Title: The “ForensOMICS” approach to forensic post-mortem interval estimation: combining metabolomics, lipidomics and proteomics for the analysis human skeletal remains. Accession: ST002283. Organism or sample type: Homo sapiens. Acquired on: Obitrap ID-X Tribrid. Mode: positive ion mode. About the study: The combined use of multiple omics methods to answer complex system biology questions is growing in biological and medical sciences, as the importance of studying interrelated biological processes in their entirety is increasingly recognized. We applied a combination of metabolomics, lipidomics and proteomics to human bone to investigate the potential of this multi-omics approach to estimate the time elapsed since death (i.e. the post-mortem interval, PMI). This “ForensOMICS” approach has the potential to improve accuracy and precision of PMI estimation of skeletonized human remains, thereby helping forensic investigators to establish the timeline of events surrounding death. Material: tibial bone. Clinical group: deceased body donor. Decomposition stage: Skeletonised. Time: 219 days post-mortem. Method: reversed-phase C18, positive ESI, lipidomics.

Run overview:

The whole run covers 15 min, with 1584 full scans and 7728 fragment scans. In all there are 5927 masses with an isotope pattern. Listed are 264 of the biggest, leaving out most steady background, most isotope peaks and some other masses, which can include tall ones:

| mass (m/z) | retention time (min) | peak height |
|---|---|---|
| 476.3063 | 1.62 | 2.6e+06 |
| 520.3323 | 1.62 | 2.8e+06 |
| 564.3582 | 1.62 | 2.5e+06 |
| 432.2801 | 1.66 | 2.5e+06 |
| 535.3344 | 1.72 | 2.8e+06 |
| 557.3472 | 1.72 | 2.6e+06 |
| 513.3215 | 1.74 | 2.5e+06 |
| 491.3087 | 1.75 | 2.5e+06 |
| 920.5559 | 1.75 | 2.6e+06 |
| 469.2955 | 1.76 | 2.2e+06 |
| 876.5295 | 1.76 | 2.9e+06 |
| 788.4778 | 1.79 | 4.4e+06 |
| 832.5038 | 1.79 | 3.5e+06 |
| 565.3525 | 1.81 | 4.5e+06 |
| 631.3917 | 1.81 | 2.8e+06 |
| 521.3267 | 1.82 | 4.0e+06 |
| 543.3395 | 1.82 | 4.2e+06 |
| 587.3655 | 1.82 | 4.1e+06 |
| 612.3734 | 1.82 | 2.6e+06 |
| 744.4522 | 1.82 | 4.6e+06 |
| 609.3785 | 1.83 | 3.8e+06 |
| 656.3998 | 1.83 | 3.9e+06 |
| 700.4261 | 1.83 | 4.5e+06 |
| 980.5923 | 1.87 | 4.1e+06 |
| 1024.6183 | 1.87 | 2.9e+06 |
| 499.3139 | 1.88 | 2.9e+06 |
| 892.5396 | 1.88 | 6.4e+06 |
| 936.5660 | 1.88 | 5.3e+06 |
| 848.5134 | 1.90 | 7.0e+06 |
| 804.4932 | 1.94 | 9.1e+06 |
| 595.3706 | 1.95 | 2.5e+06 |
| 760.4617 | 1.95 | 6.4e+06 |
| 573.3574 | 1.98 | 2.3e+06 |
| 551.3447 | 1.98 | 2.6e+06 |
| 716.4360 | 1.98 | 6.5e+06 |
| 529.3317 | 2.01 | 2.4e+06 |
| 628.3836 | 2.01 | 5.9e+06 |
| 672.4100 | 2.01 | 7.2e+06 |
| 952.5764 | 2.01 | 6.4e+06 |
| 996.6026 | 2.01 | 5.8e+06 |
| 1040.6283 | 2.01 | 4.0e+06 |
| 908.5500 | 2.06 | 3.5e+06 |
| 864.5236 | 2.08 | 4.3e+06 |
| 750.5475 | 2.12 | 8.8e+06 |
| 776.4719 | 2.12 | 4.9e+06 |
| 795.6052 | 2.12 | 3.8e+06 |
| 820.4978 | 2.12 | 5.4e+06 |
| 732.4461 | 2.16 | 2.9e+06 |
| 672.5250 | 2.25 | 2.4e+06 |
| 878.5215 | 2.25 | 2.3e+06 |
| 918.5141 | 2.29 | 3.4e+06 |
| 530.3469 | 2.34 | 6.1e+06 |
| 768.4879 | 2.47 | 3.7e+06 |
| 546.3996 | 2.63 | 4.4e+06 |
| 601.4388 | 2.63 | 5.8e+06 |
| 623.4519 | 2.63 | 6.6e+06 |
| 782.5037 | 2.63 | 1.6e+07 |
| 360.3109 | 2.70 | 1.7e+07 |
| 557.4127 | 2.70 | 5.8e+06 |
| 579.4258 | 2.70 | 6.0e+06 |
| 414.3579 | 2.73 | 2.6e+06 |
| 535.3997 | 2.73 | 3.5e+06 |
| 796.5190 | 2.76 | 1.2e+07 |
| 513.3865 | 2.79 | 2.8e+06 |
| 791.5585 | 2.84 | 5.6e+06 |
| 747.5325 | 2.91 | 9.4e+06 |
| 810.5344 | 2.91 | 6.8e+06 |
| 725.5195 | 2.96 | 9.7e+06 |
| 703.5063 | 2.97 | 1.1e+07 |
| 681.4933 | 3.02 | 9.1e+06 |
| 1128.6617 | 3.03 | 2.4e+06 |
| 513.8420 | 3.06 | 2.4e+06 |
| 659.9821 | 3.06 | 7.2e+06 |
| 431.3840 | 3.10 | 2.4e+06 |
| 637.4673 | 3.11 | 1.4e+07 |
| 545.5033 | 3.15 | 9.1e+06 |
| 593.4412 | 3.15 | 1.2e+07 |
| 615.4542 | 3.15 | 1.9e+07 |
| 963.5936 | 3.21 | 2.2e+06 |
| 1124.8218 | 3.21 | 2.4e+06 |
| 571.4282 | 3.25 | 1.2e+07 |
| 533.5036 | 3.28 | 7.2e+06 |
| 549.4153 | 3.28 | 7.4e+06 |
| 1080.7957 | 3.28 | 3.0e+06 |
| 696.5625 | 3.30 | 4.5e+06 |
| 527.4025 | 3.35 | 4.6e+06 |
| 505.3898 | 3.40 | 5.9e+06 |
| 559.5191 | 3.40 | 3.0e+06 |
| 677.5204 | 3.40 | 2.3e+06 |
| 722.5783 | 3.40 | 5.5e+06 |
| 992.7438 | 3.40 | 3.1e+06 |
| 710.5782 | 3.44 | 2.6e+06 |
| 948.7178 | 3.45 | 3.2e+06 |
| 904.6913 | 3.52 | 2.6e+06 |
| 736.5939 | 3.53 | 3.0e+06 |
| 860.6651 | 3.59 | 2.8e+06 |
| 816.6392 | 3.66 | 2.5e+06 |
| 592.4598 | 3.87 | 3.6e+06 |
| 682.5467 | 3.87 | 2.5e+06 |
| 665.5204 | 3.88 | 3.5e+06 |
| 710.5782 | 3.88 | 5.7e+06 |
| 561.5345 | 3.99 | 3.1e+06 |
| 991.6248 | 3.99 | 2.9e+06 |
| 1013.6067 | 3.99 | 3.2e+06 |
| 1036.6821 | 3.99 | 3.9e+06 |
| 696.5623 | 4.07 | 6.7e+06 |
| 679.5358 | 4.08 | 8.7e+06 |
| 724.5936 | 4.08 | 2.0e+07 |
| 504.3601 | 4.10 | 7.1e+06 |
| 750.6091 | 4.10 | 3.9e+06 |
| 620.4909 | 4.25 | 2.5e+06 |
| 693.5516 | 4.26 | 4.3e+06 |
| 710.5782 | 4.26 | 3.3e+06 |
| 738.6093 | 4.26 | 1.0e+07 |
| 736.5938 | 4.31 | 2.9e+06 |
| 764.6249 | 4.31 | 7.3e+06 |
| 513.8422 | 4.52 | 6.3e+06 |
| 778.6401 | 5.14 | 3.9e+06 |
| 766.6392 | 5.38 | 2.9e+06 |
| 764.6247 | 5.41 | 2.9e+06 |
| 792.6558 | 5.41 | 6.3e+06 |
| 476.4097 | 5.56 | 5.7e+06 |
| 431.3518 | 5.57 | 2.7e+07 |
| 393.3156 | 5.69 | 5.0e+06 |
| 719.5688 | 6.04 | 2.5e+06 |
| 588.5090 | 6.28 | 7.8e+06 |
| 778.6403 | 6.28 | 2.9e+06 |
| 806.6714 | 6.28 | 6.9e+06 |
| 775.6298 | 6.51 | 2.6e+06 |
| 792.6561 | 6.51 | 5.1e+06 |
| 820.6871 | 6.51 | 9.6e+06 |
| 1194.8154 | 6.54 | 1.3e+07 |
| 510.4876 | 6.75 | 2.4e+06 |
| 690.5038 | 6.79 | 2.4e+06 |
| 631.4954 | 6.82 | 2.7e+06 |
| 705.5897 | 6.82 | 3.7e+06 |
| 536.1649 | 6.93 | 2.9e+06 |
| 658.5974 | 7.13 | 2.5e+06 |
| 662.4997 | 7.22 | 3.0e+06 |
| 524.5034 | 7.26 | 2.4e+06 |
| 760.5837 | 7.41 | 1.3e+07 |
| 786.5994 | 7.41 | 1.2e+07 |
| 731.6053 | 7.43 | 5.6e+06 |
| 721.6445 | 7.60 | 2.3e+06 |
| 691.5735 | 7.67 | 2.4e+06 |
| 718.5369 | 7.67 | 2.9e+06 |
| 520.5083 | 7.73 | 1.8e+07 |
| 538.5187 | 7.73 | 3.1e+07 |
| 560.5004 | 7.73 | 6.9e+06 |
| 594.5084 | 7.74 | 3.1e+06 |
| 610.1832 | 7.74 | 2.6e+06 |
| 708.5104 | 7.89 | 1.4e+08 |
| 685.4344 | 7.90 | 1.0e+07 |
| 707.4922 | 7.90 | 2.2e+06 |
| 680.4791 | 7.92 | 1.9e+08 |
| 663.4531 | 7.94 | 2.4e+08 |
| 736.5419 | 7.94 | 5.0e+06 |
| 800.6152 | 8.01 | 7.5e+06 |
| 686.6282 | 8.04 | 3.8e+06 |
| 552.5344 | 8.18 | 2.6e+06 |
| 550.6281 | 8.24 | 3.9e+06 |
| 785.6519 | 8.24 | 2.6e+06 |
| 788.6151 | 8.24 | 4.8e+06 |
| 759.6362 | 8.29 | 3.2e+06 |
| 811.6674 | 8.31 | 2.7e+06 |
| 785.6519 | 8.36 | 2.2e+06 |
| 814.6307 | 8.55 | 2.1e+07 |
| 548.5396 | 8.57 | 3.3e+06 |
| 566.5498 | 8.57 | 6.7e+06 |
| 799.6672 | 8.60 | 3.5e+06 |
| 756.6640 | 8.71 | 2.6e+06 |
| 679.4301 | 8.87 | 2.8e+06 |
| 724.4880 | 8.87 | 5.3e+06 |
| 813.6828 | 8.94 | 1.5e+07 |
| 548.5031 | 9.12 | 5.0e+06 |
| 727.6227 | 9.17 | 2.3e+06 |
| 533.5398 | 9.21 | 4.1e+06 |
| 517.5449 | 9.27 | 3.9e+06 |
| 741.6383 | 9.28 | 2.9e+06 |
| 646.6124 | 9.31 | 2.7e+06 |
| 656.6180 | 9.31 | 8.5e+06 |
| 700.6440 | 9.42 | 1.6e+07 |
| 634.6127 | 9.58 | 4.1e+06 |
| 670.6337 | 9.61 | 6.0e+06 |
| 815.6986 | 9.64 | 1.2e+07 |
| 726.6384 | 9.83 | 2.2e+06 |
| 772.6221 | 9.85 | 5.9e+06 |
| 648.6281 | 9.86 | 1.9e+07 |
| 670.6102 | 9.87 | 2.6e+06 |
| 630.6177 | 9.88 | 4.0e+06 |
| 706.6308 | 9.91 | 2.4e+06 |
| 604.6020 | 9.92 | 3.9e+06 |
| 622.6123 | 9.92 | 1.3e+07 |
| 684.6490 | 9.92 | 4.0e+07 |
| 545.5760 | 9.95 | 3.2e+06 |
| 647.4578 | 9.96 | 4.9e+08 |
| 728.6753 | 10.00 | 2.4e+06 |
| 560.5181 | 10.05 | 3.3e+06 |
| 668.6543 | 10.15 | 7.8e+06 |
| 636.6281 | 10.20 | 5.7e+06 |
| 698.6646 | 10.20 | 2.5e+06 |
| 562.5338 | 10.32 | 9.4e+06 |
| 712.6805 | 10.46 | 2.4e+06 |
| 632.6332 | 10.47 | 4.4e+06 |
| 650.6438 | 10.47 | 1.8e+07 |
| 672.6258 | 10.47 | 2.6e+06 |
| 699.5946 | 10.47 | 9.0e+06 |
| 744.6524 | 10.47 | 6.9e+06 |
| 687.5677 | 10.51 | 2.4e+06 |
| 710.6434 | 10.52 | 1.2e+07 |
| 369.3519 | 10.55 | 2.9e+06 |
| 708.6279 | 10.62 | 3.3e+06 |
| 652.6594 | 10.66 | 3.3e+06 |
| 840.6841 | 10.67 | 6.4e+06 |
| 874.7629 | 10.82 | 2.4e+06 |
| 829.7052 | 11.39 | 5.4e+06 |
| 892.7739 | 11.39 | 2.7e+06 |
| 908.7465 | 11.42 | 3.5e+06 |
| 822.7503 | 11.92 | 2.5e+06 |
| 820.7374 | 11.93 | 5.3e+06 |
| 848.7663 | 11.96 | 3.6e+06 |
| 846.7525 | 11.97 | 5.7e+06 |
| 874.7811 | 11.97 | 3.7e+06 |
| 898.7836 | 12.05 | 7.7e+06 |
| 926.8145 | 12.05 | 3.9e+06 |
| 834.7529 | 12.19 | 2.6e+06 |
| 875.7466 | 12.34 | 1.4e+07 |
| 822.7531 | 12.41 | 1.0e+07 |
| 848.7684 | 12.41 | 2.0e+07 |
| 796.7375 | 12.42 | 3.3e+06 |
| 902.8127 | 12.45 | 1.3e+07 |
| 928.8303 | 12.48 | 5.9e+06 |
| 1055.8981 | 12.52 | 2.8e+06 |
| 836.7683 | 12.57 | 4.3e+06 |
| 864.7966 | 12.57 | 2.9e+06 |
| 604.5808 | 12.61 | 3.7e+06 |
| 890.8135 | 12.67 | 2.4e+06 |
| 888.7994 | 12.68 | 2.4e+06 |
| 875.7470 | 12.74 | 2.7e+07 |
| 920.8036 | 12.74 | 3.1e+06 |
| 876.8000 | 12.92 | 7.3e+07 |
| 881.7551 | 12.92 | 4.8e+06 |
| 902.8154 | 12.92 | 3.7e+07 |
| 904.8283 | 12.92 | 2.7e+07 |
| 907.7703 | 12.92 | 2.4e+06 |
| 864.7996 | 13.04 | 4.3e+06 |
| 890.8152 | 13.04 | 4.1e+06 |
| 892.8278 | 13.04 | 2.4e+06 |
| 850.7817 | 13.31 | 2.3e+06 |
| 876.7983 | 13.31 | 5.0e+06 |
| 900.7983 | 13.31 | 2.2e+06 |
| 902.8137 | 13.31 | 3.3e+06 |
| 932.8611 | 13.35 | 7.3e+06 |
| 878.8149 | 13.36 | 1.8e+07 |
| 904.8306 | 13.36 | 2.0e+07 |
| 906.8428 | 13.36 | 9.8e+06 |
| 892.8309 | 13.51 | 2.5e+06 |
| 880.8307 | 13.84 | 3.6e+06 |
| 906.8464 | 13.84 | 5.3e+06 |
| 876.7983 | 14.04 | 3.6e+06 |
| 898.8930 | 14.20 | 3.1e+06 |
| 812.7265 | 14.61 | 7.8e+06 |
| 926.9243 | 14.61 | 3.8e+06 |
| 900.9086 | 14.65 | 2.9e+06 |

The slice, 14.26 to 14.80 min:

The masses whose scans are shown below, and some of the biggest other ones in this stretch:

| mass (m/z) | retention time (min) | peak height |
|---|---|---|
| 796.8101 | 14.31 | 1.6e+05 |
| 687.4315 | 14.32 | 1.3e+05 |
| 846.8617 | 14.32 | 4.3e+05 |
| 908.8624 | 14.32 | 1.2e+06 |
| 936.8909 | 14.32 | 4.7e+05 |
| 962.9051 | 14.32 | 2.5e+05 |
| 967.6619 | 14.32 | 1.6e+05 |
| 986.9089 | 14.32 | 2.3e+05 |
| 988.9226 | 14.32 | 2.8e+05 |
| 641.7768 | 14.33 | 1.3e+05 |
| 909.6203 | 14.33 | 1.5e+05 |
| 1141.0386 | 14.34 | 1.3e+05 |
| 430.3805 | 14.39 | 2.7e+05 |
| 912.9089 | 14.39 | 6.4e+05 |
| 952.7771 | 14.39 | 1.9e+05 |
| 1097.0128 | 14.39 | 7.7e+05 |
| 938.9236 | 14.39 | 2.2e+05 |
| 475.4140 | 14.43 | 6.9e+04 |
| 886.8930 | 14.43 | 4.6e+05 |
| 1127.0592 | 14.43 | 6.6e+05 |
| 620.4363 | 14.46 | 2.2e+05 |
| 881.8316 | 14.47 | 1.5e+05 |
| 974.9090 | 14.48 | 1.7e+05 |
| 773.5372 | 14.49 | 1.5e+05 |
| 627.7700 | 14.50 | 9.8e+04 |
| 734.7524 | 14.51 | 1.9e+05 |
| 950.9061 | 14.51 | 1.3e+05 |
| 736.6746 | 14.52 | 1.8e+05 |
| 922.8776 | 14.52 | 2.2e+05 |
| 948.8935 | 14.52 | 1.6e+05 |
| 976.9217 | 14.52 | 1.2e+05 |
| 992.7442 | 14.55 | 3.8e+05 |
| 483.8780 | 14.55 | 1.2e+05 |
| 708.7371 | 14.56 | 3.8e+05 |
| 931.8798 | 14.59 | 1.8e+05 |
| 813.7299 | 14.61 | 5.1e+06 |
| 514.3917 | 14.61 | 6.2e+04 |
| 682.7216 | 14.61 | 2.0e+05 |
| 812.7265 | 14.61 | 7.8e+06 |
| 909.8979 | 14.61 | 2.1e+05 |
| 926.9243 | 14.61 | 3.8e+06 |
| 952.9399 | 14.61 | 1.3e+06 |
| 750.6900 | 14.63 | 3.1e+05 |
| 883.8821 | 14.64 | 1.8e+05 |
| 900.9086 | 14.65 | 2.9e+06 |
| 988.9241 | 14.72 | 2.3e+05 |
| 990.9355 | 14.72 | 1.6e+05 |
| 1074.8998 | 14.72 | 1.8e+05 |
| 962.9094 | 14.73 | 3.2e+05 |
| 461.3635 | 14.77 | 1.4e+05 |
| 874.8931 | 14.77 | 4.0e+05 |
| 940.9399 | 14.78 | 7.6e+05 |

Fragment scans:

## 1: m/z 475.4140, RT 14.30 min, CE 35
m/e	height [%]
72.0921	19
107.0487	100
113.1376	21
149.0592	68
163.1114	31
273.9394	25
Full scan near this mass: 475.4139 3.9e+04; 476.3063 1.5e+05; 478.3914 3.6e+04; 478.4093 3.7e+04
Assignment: Likely formula C31H54O3 ([M+H]+, ion C31H55O3+). Likely class: Fatty Acyls.
Fragment ions: 163.1114 C11H15O+; 149.0592 C9H9O2+; 107.0487 C7H7O+
Ranked candidates for C31H54O3 [M+H]+: octadecyl 3-(3-tert-butyl-4-hydroxyphenyl)propanoate, CCCCCCCCCCCCCCCCCCOC(=O)CCc1ccc(O)c(C(C)(C)C)c1 (53%); tetradecyl 3-(3,5-ditert-butyl-4-hydroxyphenyl)propanoate, CCCCCCCCCCCCCCOC(=O)CCc1cc(C(C)(C)C)c(O)c(C(C)(C)C)c1 (4%); other (43%)

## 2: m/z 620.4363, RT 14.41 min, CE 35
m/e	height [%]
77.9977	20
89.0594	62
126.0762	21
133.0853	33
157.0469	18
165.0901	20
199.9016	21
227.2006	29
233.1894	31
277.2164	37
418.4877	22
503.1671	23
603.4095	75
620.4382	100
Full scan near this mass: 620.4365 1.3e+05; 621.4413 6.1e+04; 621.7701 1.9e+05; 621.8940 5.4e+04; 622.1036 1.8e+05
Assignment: The ion is C32H62NO10+.
Fragment ions: 620.4382 precursor; 603.4095 C32H59O10+ loss of NH3; 277.2164 C18H29O2+; 233.1894 C16H25O+; 227.2006 C14H27O2+; 165.0901 C10H13O2+; 89.0594 C4H9O2+

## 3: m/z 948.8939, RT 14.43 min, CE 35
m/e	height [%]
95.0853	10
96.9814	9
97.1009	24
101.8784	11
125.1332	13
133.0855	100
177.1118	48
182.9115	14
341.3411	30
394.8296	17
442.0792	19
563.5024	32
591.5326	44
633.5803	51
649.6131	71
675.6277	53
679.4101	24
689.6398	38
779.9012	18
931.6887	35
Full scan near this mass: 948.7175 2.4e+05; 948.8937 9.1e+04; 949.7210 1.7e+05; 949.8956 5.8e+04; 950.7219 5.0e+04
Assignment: Ion formula probably C60H118NO6+.
Fragment ions: 689.6398 C45H85O4+; 675.6277 C44H83O4+; 649.6131 C42H81O4+; 633.5803 C41H77O4+; 591.5326 C38H71O4+; 563.5024 C36H67O4+; 341.3411 C22H45O2+; 97.1009 C7H13+; 95.0853 C7H11+

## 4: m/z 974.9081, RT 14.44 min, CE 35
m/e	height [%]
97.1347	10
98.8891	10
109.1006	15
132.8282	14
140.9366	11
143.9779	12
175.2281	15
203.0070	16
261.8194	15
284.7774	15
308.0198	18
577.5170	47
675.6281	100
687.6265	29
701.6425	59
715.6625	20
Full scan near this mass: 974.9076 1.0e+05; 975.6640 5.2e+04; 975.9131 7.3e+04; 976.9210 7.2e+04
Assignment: Level 3: TG 59:2 | C62H116O6 | [M+NH4]+.
Fragment ions: 701.6425 C46H85O4+; 687.6265 C45H83O4+; 675.6281 C44H83O4+; 577.5170 C37H69O4+; 109.1006 C8H13+

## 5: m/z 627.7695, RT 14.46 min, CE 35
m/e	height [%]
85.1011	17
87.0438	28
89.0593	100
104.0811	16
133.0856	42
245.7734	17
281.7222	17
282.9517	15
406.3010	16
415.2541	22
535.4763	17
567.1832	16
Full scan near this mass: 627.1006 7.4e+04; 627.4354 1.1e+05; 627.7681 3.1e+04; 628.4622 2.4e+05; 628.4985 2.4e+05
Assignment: Low-mass fragments fit 104.0811 C3H10N3O+, 89.0593 C4H9O2+, 87.0438 C4H7O2+, 85.1011 C6H13+. Often a marker: 89.0593 (polyethylene glycol unit); isomers are possible. The spectrum may be mixed.

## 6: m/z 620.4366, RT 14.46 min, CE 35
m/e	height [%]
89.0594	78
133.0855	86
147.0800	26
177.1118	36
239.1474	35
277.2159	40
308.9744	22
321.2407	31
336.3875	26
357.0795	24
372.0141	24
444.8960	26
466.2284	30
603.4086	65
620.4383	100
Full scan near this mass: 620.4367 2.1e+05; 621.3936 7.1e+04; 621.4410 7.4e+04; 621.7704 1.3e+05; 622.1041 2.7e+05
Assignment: Tentatively Igepal CA, CC(C)(C)CC(C)(C)c1ccc(OCCOCCOCCOCCOCCOCCOCCOCCOCCO)cc1 or a related isomer (C32H58O10, [M+NH4]+). Likely class: Benzene and substituted derivatives.
Fragment ions: 620.4383 precursor; 603.4086 C32H59O10+ loss of NH3; 321.2407 C20H33O3+; 277.2159 C18H29O2+; 239.1474 C10H23O6+; 177.1118 C8H17O4+; 147.0800 C10H11O+; 89.0594 C4H9O2+
Ranked candidates for C32H58O10 [M+NH4]+: Igepal CA, CC(C)(C)CC(C)(C)c1ccc(OCCOCCOCCOCCOCCOCCOCCOCCOCCO)cc1 (37%); CCCCCCCCc1ccc(OCCOCCOCCOCCOCCOCCOCCOCCOCCO)cc1 (6%); other (57%)

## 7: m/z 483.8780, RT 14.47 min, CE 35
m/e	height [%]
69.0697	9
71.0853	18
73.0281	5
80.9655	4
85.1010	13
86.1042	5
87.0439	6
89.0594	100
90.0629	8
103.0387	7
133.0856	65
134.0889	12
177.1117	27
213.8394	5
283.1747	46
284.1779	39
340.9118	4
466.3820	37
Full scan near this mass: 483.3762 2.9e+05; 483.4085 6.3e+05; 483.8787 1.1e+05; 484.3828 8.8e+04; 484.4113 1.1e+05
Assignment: Low-mass fragments fit 103.0387 C4H7O3+, 89.0594 C4H9O2+, 87.0439 C4H7O2+, 85.1010 C6H13+, 73.0281 C3H5O2+, 71.0853 C5H11+, 69.0697 C5H9+. Often a marker: 89.0594 (polyethylene glycol unit); isomers are possible. The spectrum may be mixed.

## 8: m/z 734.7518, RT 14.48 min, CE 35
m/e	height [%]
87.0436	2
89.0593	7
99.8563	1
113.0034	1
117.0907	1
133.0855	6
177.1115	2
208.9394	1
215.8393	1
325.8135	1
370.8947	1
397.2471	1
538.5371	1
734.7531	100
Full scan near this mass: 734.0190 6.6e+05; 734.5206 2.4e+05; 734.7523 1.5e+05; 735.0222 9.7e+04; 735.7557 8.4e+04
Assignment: Low-mass fragments fit 117.0907 C6H13O2+, 89.0593 C4H9O2+, 87.0436 C4H7O2+. Often a marker: 89.0593 (polyethylene glycol unit); isomers are possible. The spectrum may be mixed.

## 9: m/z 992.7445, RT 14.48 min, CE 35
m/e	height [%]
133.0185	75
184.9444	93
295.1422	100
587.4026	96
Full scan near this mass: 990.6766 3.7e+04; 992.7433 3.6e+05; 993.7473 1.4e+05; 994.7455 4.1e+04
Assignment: The ion is C50H106NO17+. A better scan would help confirm this.

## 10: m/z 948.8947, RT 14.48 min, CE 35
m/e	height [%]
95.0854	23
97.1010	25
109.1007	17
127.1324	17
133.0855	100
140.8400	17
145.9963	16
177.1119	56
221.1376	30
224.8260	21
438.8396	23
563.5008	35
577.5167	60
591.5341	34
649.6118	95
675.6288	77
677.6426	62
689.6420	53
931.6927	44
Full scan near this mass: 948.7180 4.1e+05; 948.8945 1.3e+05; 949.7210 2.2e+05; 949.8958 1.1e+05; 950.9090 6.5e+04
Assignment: Ion formula probably C60H118NO6+.
Fragment ions: 689.6420 C45H85O4+; 677.6426 C44H85O4+; 675.6288 C44H83O4+; 649.6118 C42H81O4+; 591.5341 C38H71O4+; 577.5167 C37H69O4+; 563.5008 C36H67O4+; 109.1007 C8H13+; 97.1010 C7H13+; 95.0854 C7H11+

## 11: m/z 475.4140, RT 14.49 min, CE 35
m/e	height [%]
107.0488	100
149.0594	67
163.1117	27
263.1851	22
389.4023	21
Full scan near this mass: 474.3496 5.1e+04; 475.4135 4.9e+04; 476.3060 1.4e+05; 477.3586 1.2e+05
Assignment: Ion formula probably C31H55O3+.
Fragment ions: 163.1117 C11H15O+; 149.0594 C9H9O2+; 107.0488 C7H7O+
Ranked candidates for C31H54O3 [M+H]+: octadecyl 3-(3-tert-butyl-4-hydroxyphenyl)propanoate, CCCCCCCCCCCCCCCCCCOC(=O)CCc1ccc(O)c(C(C)(C)C)c1 (47%); octadecyl 3-(2-tert-butyl-4-hydroxyphenyl)propanoate, CCCCCCCCCCCCCCCCCCOC(=O)CCc1ccc(O)cc1C(C)(C)C (3%); other (50%)

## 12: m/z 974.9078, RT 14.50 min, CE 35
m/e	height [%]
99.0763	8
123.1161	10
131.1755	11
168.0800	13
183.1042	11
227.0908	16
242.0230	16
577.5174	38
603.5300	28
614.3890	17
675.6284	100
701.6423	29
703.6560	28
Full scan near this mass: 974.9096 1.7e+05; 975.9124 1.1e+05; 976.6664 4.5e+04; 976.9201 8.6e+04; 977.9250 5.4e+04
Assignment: triacylglycerol; TG 59:2; C62H116O6; [M+NH4]+. Only the total of carbons and double bonds is known.
Fragment ions: 703.6560 C46H87O4+; 701.6423 C46H85O4+; 675.6284 C44H83O4+; 577.5174 C37H69O4+; 227.0908 C11H15O5+; 183.1042 C13H13N+•; 168.0800 C12H10N+; 123.1161 C9H15+

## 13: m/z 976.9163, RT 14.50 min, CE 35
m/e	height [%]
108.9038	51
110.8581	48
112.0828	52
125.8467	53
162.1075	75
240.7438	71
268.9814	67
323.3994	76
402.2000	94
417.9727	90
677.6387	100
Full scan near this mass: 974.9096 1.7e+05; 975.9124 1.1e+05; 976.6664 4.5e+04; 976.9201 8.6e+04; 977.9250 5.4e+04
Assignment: Ion formula probably C62H120NO6+. What was isolated is the M+2 isotope of that ion.

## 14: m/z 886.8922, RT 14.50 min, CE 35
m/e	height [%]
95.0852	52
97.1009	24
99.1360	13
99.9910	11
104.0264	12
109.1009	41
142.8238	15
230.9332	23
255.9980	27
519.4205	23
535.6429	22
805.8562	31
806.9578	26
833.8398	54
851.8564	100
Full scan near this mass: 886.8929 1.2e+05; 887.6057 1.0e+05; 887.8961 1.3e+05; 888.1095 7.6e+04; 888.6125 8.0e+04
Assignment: Precursor loses H2O + NH3 to 851.8564. Low-mass fragments fit 109.1009 C8H13+, 97.1009 C7H13+, 95.0852 C7H11+.

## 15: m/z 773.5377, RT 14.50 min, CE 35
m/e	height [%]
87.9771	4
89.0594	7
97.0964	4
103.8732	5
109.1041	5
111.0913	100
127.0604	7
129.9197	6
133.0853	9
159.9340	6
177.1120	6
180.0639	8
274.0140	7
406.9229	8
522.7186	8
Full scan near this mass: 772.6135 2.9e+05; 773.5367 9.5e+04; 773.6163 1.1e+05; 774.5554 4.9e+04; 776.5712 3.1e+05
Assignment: Low-mass fragments fit 111.0913 C6H11N2+, 89.0594 C4H9O2+. The spectrum may be mixed.

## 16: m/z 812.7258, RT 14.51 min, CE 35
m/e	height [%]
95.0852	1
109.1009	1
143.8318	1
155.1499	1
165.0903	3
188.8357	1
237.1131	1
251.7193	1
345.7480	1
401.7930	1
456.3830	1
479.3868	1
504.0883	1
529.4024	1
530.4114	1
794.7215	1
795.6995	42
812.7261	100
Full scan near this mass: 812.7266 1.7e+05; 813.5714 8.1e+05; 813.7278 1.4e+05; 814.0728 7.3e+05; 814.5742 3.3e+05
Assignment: Ion formula probably C56H94NO2+.
Fragment ions: 812.7261 precursor; 795.6995 C56H91O2+ loss of NH3; 165.0903 C10H13O2+

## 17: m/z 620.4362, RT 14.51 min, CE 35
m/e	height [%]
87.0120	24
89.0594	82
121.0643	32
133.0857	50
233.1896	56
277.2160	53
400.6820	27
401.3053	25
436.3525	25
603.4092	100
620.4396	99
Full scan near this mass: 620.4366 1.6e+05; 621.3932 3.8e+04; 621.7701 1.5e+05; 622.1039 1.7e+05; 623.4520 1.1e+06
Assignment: Precursor loses NH3 to 603.4092. Low-mass fragments fit 121.0643 C8H9O+, 89.0594 C4H9O2+. Often a marker: 89.0594 (polyethylene glycol unit); isomers are possible.

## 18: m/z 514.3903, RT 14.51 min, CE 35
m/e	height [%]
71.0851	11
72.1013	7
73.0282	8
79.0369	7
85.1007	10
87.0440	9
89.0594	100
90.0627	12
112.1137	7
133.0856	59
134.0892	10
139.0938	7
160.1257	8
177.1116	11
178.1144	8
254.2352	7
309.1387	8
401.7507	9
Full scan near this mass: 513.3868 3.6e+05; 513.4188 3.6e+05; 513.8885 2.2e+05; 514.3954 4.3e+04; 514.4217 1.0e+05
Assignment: Low-mass fragments fit 89.0594 C4H9O2+, 87.0440 C4H7O2+, 85.1007 C6H13+, 73.0282 C3H5O2+, 71.0851 C5H11+. Often a marker: 89.0594 (polyethylene glycol unit); isomers are possible. The spectrum may be mixed.

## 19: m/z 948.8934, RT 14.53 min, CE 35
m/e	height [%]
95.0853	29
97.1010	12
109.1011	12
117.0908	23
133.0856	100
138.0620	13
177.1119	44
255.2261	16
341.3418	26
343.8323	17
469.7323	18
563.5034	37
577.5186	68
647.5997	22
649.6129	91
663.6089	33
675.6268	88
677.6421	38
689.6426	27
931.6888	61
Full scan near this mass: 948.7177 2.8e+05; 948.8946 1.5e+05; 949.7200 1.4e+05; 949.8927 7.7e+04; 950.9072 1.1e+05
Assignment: Ion formula probably C60H118NO6+.
Fragment ions: 689.6426 C45H85O4+; 677.6421 C44H85O4+; 675.6268 C44H83O4+; 649.6129 C42H81O4+; 577.5186 C37H69O4+; 563.5034 C36H67O4+; 117.0908 C6H13O2+; 109.1011 C8H13+; 97.1010 C7H13+; 95.0853 C7H11+

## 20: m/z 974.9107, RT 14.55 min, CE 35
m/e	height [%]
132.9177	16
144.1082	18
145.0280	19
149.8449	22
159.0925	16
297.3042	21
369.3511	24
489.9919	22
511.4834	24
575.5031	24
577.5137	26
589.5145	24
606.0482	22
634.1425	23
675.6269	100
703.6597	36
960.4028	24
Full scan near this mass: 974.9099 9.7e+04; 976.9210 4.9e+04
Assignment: triacylglycerol; TG 59:2; C62H116O6; [M+NH4]+. Only the total of carbons and double bonds is known.
Fragment ions: 703.6597 C46H87O4+; 675.6269 C44H83O4+; 575.5031 C37H67O4+; 369.3511 C27H45+; 145.0280 C9H5O2+

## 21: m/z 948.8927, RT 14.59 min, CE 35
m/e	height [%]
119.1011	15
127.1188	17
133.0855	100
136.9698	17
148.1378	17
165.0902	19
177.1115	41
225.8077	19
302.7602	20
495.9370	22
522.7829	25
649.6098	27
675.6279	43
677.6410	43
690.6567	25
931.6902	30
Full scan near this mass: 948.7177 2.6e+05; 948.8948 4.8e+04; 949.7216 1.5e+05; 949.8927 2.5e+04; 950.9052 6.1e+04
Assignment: Ion formula probably C60H118NO6+.
Fragment ions: 677.6410 C44H85O4+; 675.6279 C44H83O4+; 649.6098 C42H81O4+; 165.0902 C10H13O2+

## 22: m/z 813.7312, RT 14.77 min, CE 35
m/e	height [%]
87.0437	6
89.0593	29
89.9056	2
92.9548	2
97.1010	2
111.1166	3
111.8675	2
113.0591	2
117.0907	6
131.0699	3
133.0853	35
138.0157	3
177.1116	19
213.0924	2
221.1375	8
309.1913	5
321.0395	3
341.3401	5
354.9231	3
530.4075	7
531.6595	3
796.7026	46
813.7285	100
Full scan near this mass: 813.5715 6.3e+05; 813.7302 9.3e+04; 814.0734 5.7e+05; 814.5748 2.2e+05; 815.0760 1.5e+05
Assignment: Precursor loses NH3 to 796.7026. Low-mass fragments fit 131.0699 C6H11O3+, 117.0907 C6H13O2+, 111.1166 C8H15+, 89.0593 C4H9O2+, 87.0437 C4H7O2+. Often a marker: 89.0593 (polyethylene glycol unit); isomers are possible. The spectrum may be mixed.

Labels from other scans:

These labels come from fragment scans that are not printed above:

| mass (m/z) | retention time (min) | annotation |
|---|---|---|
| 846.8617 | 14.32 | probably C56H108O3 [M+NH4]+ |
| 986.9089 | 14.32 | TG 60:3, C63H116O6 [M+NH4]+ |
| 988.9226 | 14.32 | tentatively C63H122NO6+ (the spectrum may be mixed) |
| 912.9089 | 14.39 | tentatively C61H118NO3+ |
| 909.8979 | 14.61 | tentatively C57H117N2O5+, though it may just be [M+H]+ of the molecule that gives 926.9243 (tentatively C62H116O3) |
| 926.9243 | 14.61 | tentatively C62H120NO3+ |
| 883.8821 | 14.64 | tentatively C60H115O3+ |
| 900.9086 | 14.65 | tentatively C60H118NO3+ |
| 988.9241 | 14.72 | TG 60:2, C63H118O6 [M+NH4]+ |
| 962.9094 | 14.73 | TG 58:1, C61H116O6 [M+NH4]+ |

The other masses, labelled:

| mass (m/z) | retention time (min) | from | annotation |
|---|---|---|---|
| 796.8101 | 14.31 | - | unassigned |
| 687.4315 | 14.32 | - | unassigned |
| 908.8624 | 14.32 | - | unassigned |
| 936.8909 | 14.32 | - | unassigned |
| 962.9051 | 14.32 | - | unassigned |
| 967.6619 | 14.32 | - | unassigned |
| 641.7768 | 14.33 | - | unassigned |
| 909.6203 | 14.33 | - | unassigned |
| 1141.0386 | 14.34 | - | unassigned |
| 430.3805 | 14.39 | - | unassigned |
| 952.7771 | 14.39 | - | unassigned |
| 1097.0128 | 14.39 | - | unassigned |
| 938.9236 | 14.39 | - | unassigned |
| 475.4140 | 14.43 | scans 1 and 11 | probably C31H54O3 [M+H]+ |
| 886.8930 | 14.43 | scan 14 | unassigned |
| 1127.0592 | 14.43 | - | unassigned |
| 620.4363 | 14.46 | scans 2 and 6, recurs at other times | tentatively Igepal CA or an isomer, C32H58O10 [M+NH4]+, usually a lab contaminant (perhaps background, or a peak's tail) |
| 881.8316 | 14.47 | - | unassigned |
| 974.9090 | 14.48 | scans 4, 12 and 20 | TG 59:2, C62H116O6 [M+NH4]+ |
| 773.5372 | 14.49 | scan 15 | unassigned |
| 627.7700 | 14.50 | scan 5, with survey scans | probably an isotope peak of 627.4354 |
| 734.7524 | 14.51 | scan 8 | unassigned |
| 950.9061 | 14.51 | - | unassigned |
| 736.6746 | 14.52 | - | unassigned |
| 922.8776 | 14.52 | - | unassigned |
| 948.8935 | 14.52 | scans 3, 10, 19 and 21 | tentatively C60H118NO6+ |
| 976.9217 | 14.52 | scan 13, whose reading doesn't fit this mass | unassigned |
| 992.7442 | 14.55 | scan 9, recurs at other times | probably C50H106NO17+ (perhaps background, or a peak's tail) |
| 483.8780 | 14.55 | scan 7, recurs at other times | unassigned (perhaps background, or a peak's tail) |
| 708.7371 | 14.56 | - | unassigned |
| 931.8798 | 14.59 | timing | probably [M+Na]+ of the molecule that gives 926.9243 (tentatively C62H116O3) |
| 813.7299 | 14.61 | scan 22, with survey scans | probably an isotope peak of 812.7265 |
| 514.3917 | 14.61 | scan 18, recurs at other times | unassigned (perhaps background, or a peak's tail) |
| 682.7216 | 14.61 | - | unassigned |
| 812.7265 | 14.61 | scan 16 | tentatively C56H94NO2+ |
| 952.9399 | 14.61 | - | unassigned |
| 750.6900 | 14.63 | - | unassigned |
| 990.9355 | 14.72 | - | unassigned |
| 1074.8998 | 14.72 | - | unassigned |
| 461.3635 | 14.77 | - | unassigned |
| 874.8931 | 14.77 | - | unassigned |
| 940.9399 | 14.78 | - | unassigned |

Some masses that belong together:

- At 14.61 min, 2 masses probably come from one molecule, C62H116O3: 926.9243 [M+NH4]+ and 931.8798 [M+Na]+.